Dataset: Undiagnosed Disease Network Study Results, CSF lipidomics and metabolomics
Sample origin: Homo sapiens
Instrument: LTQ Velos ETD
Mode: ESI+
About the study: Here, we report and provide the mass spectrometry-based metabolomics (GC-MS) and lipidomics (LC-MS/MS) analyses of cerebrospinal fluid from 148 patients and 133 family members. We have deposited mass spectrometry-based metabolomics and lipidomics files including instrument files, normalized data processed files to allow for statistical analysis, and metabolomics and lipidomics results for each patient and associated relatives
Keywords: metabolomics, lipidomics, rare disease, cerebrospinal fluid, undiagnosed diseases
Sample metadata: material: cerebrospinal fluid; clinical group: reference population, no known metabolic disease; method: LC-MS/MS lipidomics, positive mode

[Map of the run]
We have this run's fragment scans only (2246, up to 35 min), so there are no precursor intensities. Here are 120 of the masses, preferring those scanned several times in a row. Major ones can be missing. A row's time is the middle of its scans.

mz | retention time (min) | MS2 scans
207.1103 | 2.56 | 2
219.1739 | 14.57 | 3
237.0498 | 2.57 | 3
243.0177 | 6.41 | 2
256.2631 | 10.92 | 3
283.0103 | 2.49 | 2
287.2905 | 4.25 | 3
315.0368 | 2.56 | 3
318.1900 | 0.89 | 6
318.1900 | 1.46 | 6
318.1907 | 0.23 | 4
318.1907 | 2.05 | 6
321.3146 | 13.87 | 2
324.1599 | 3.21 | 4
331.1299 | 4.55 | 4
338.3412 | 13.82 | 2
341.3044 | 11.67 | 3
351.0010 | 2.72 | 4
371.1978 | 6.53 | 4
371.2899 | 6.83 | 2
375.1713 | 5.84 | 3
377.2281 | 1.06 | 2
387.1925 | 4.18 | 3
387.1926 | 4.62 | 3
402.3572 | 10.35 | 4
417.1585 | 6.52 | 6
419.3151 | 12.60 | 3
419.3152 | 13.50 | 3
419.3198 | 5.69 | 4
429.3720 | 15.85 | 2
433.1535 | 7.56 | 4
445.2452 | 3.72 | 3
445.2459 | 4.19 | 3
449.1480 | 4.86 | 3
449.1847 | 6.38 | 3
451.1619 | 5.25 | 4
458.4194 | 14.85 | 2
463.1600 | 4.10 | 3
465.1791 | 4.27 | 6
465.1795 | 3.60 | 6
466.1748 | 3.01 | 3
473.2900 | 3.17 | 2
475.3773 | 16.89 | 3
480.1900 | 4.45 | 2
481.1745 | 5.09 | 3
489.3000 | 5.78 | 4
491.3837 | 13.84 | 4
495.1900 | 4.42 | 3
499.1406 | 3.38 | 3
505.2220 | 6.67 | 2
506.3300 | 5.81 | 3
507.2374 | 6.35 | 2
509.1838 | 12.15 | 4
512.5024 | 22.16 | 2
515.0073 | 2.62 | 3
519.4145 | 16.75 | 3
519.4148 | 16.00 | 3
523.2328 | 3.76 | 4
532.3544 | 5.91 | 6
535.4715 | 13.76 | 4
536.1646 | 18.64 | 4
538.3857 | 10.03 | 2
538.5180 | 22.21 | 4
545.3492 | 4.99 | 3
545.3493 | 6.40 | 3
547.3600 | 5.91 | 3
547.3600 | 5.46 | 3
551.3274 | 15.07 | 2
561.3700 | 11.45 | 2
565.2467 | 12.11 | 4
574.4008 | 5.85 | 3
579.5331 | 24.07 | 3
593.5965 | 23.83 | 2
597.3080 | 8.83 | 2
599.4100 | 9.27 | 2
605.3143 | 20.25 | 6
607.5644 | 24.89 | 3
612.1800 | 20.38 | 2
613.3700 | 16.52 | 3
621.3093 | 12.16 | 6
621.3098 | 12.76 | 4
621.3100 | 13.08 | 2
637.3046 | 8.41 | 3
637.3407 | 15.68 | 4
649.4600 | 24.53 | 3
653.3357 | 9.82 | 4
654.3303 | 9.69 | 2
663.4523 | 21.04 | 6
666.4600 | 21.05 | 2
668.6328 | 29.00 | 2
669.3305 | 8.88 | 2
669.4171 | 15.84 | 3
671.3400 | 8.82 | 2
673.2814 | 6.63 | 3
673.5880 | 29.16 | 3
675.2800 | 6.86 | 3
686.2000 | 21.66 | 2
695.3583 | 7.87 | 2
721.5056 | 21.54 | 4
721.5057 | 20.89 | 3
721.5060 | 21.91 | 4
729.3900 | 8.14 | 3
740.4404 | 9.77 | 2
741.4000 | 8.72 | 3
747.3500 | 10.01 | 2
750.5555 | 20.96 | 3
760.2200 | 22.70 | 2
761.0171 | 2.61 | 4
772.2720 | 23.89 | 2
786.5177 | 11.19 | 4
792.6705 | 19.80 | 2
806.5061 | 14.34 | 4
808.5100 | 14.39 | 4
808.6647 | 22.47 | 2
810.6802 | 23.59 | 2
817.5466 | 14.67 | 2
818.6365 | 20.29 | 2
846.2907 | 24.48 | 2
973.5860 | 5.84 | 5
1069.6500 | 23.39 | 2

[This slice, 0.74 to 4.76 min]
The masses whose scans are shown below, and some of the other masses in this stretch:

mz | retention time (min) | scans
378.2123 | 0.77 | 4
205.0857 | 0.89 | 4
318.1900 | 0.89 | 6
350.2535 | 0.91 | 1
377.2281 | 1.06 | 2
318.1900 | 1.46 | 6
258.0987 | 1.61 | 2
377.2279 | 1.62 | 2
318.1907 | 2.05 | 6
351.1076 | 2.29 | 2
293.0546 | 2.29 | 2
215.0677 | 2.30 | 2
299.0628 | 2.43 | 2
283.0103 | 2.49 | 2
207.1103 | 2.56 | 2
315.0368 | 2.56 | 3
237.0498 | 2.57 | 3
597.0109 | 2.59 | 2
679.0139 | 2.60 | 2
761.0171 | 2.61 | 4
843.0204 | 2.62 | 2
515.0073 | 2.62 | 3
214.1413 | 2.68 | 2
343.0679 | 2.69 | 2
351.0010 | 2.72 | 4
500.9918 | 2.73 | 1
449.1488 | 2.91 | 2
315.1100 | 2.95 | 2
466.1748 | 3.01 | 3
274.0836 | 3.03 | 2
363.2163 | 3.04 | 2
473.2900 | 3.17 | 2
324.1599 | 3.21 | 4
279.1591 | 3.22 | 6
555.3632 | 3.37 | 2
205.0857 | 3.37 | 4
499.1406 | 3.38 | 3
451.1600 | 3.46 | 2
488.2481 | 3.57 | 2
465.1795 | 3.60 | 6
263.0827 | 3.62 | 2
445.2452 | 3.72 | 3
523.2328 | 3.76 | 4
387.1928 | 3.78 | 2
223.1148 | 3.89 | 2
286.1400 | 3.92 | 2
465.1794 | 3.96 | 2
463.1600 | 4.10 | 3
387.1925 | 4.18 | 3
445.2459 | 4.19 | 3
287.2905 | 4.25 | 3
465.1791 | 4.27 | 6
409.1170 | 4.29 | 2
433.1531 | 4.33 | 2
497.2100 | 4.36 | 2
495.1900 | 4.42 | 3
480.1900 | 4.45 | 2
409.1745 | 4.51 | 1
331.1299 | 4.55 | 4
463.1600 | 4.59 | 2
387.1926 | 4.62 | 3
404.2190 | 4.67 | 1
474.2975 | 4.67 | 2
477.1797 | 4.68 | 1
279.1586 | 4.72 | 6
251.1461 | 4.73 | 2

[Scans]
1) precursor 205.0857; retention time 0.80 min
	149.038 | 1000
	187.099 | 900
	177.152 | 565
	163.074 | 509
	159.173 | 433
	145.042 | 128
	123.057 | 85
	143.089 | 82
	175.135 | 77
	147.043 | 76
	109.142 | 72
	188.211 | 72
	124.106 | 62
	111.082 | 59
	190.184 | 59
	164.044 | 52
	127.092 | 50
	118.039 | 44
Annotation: Best ion formula, uncertain: C12H13O3+. A better scan would help confirm this. Much of the strong signal is not assigned to this ion.

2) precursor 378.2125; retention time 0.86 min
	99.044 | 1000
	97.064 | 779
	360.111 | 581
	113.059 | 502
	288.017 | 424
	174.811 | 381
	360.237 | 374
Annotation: Best ion formula, uncertain: C17H32NO8+. Confidence 0.52.
Chance of each structure for C17H28O8 [M+NH4]+: C=CC(=O)OCCOCCOCCOCCOCCOC(=O)C(=C)C (11%) | not listed (89%)
Annotated peaks: 97.064: C6H9O+ | 99.044: C5H7O2+ | 113.059: C6H9O2+

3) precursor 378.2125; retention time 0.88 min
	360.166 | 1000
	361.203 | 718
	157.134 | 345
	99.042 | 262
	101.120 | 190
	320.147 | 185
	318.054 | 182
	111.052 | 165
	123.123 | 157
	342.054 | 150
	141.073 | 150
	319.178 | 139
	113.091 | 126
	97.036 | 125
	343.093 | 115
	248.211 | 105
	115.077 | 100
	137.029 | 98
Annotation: Best ion formula, uncertain: C17H32NO8+. A better scan would help confirm this. Much of the strong signal is not assigned to this ion.

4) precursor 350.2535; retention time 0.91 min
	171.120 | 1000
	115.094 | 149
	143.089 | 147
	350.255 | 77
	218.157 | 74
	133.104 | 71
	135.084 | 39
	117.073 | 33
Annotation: Ranked ion formulas (unconfirmed): C21H36NOS+ 0.43.

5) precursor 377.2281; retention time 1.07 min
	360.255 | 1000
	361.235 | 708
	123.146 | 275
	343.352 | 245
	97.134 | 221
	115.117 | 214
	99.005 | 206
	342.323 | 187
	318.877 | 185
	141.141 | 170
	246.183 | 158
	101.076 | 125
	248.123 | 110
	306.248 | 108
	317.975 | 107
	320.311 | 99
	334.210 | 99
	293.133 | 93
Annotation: Best ion formula, uncertain: C20H34NaO5+. A better scan would help confirm this. Much of the strong signal is not assigned to this ion.

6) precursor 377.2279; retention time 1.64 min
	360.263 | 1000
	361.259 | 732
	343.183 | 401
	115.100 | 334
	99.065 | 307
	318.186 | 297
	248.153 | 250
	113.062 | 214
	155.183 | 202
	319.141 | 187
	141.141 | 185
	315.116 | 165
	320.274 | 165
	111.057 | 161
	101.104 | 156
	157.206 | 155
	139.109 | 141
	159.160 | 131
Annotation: Best ion formula, uncertain: C20H34NaO5+. A better scan would help confirm this. Much of the strong signal is not assigned to this ion.

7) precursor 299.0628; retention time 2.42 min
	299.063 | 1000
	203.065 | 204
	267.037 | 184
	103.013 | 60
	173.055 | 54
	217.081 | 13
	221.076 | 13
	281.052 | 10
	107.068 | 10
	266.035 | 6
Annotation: Precursor loses CH4O to 267.037. By mass alone: 173.055 C6H9N2O4+. Ranked ion formulas (unconfirmed): C8H16N2O8P+ 0.37.

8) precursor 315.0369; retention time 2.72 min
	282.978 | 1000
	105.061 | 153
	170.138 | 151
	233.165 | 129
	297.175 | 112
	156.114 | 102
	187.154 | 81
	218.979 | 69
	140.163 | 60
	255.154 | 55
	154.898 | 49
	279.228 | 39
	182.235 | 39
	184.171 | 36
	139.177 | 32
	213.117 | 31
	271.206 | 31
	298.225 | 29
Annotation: Best ion formula, uncertain: C7H18NaO8P2+. A better scan would help confirm this. Much of the strong signal is not assigned to this ion.

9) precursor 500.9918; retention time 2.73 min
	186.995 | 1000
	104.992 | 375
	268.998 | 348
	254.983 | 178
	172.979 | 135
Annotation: Ranked ion formulas (unconfirmed): C17H13N2O12S2+ 0.08.

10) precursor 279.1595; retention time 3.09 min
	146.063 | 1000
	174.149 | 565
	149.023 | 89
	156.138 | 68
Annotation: Ion formula C16H23O4+; adduct and structure open. A better scan would help confirm this. Much of the strong signal is not assigned to this ion.

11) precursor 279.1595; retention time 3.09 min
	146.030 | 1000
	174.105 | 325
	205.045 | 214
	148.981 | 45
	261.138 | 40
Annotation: Ion formula C16H23O4+; adduct and structure open. A better scan would help confirm this. Much of the strong signal is not assigned to this ion.

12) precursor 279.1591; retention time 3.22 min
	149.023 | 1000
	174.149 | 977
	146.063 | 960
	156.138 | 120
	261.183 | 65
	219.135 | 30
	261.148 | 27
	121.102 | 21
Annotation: Ion formula C16H23O4+; adduct and structure open. A better scan would help confirm this.

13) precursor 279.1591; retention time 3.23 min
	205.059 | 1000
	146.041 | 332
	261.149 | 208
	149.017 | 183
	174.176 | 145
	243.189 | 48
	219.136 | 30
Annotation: Ion formula C16H23O4+; adduct and structure open. A better scan would help confirm this. Much of the strong signal is not assigned to this ion.

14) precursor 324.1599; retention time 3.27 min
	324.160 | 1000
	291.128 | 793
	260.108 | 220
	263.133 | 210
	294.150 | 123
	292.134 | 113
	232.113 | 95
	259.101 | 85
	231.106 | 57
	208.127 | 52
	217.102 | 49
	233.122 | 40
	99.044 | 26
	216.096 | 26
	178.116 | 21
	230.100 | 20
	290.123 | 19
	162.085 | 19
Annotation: Precursor loses CH2O to 294.150. Ranked ion formulas (unconfirmed): C17H23FNO4+ 0.78. Under C17H23FNO4+: assigned ions: 294.150 C16H21FNO3+, 260.108 C15H15FNO2+, 217.102 C14H14FO+.

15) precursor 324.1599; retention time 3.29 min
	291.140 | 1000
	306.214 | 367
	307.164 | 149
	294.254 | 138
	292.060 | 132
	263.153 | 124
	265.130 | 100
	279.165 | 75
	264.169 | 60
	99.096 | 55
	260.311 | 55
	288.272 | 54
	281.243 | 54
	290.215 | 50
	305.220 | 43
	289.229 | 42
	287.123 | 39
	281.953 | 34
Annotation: Best ion formula, uncertain: C20H22NO3+.

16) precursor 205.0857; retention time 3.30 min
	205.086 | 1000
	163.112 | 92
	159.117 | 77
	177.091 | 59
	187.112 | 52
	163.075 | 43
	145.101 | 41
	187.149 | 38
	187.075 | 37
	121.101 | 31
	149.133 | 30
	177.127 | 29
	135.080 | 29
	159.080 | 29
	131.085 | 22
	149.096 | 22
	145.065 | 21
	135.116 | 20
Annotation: Best ion formula, uncertain: C12H13O3+. Confidence 0.80.
Annotated peaks: 121.101: C9H13+ | 131.085: C10H11+ | 135.080: C9H11O+ | 145.065: C10H9O+ | 149.096: C10H13O+ | 159.080: C11H11O+ | 163.075: C10H11O2+ | 177.091: C11H13O2+ | 187.075: C12H11O2+ | 205.086: C12H13O3+ (precursor)

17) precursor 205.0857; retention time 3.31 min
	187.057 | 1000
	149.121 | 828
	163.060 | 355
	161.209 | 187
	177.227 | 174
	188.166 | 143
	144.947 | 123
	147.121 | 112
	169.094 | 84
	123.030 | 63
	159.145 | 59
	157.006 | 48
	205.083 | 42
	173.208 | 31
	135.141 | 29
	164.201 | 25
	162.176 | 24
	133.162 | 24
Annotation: Best ion formula, uncertain: C12H13O3+. A better scan would help confirm this. Much of the strong signal is not assigned to this ion.

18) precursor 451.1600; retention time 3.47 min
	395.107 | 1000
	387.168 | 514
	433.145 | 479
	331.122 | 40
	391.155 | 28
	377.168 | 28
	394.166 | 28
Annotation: Ranked ion formulas (unconfirmed): C20H28NaO10+ 0.37.

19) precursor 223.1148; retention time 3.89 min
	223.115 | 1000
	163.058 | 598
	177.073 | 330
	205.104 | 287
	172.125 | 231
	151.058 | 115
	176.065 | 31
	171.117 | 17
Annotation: Ion formula C13H19OS+; adduct and structure open. Confidence 1.00. Class: Thiophenols.
Annotated peaks: 151.058: C9H11S+ | 163.058: C10H11S+ | 177.073: C11H13S+ | 205.104: C13H17S+ | 223.115: C13H19OS+ (precursor)

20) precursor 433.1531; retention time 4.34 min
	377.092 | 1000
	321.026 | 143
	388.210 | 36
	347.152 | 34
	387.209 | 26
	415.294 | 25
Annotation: Precursor loses C4H8 to 377.092. Ranked ion formulas (unconfirmed): C19H29O9S+ 0.13; C21H26N2O6P+ 0.13.

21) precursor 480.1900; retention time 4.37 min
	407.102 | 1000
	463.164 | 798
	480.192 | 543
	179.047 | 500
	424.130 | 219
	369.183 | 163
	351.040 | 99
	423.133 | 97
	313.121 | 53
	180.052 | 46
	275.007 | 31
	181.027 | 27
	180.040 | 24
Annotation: Precursor loses NH3 to 463.164, C4H8 to 424.130. Ranked ion formulas (unconfirmed): C29H26N3O4+ 0.30; C27H27N3NaO4+ 0.10.

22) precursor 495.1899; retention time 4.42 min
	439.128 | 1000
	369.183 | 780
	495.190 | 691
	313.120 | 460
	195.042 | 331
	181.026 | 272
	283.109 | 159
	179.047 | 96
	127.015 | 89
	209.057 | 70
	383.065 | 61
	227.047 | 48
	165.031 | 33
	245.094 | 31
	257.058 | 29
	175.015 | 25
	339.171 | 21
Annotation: Precursor loses C4H8 to 439.128. Ranked ion formulas (unconfirmed): C21H37O9P2+ 0.20.

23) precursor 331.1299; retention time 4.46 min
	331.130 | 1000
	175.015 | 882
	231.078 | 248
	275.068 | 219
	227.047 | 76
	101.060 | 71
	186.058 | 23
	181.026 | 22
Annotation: Best ion formula, uncertain: C15H24O6P+. Confidence 0.50.
Chance of each structure for C15H23O6P [M+H]+: CCCCOP(=O)(OCC1(CO)COC1)Oc1ccccc1 (in silico) (15%) | not listed (85%)
Annotated peaks: 101.060: C5H9O2+ | 175.015: C6H8O4P+ | 227.047: C10H12O4P+ | 231.078: C10H16O4P+ | 275.068: C11H16O6P+ | 331.130: C15H24O6P+ (precursor)

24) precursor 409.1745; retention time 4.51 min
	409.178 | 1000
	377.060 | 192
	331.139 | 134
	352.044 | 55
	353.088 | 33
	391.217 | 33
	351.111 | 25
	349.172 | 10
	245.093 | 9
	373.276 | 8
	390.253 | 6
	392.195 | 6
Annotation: Best ion formula, uncertain: C22H22N6NaO+. Another ion of the same compound would help confirm this.

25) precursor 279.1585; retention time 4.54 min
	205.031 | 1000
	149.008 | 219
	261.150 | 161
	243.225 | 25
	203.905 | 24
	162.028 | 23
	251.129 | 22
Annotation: Ion formula C16H23O4+; adduct and structure open. A better scan would help confirm this. Much of the strong signal is not assigned to this ion.

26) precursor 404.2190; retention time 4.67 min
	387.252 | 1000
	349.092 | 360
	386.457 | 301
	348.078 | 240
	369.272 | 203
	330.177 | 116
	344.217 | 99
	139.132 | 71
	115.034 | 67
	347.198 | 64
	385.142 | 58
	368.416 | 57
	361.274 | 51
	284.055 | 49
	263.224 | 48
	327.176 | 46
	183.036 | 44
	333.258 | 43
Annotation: Best ion formula, uncertain: C22H26N7O+. A better scan would help confirm this. Much of the strong signal is not assigned to this ion.

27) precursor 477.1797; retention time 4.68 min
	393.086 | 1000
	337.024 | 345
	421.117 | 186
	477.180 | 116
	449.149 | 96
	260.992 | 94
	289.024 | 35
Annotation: Precursor loses C4H8 to 421.117. Ranked ion formulas (unconfirmed): C21H33O10S+ 0.33.

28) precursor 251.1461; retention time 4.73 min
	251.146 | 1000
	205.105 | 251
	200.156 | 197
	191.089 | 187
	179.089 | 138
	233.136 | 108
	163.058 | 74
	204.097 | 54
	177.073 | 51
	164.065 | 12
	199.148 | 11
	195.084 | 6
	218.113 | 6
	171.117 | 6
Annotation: Best ion formula, uncertain: C15H23OS+. Confidence 0.87.
Annotated peaks: 163.058: C10H11S+ | 177.073: C11H13S+ | 179.089: C11H15S+ | 191.089: C12H15S+ | 199.148: C15H19+ | 205.105: C13H17S+ | 233.136: C15H21S+ | 251.146: C15H23OS+ (precursor)

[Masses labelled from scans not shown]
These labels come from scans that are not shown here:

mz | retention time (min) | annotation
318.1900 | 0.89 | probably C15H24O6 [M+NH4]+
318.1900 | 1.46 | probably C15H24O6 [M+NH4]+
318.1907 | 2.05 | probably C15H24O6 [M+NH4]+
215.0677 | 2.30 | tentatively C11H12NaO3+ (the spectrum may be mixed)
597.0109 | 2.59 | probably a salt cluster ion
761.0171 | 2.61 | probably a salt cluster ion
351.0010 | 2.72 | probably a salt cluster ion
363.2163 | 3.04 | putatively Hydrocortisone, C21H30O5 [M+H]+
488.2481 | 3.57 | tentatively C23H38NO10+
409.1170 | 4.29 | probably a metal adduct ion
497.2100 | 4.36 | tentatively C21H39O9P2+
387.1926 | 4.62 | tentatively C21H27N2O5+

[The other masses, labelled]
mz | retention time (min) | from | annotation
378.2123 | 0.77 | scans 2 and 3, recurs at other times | tentatively C17H32NO8+ (perhaps background, or a peak's tail)
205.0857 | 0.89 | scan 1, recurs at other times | tentatively C12H13O3+ (the spectrum may be mixed) (perhaps background, or a peak's tail)
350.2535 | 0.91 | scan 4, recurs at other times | no label (perhaps background, or a peak's tail)
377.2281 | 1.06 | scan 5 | tentatively C20H34NaO5+ (the spectrum may be mixed)
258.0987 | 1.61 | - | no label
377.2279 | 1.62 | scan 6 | tentatively C20H34NaO5+ (the spectrum may be mixed)
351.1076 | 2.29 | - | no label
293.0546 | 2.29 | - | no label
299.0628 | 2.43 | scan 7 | no label
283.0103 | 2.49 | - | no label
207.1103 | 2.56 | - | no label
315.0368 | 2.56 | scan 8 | tentatively C7H18NaO8P2+ (the spectrum may be mixed)
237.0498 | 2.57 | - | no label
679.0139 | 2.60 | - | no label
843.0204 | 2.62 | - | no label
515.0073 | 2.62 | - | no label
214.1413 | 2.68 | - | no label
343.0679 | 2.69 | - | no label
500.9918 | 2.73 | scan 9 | no label
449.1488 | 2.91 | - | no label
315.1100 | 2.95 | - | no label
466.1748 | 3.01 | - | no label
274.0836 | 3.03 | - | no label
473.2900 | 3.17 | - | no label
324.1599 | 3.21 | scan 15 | tentatively C20H22NO3+
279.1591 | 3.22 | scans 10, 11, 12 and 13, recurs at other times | probably C16H23O4+ (the spectrum may be mixed) (perhaps background, or a peak's tail)
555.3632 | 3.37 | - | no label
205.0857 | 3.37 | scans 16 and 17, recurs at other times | tentatively C12H13O3+ (perhaps background, or a peak's tail)
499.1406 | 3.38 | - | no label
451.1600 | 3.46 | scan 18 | no label
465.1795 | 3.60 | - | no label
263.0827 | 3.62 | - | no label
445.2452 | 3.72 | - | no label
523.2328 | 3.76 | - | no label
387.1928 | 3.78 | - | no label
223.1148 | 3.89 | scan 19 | C13H19OS+
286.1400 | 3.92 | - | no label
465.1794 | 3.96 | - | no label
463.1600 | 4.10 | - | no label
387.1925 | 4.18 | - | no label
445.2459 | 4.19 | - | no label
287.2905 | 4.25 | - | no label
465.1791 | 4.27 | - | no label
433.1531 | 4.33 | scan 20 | no label
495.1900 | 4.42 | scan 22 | no label
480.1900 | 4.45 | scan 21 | no label
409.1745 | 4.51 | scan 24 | tentatively C22H22N6NaO+
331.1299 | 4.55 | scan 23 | tentatively C15H24O6P+
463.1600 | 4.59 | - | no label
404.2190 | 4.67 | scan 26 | tentatively C22H26N7O+ (the spectrum may be mixed)
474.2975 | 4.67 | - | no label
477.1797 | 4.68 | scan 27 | no label
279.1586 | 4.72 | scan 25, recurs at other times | probably C16H23O4+ (the spectrum may be mixed) (perhaps background, or a peak's tail)
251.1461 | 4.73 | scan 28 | tentatively C15H23OS+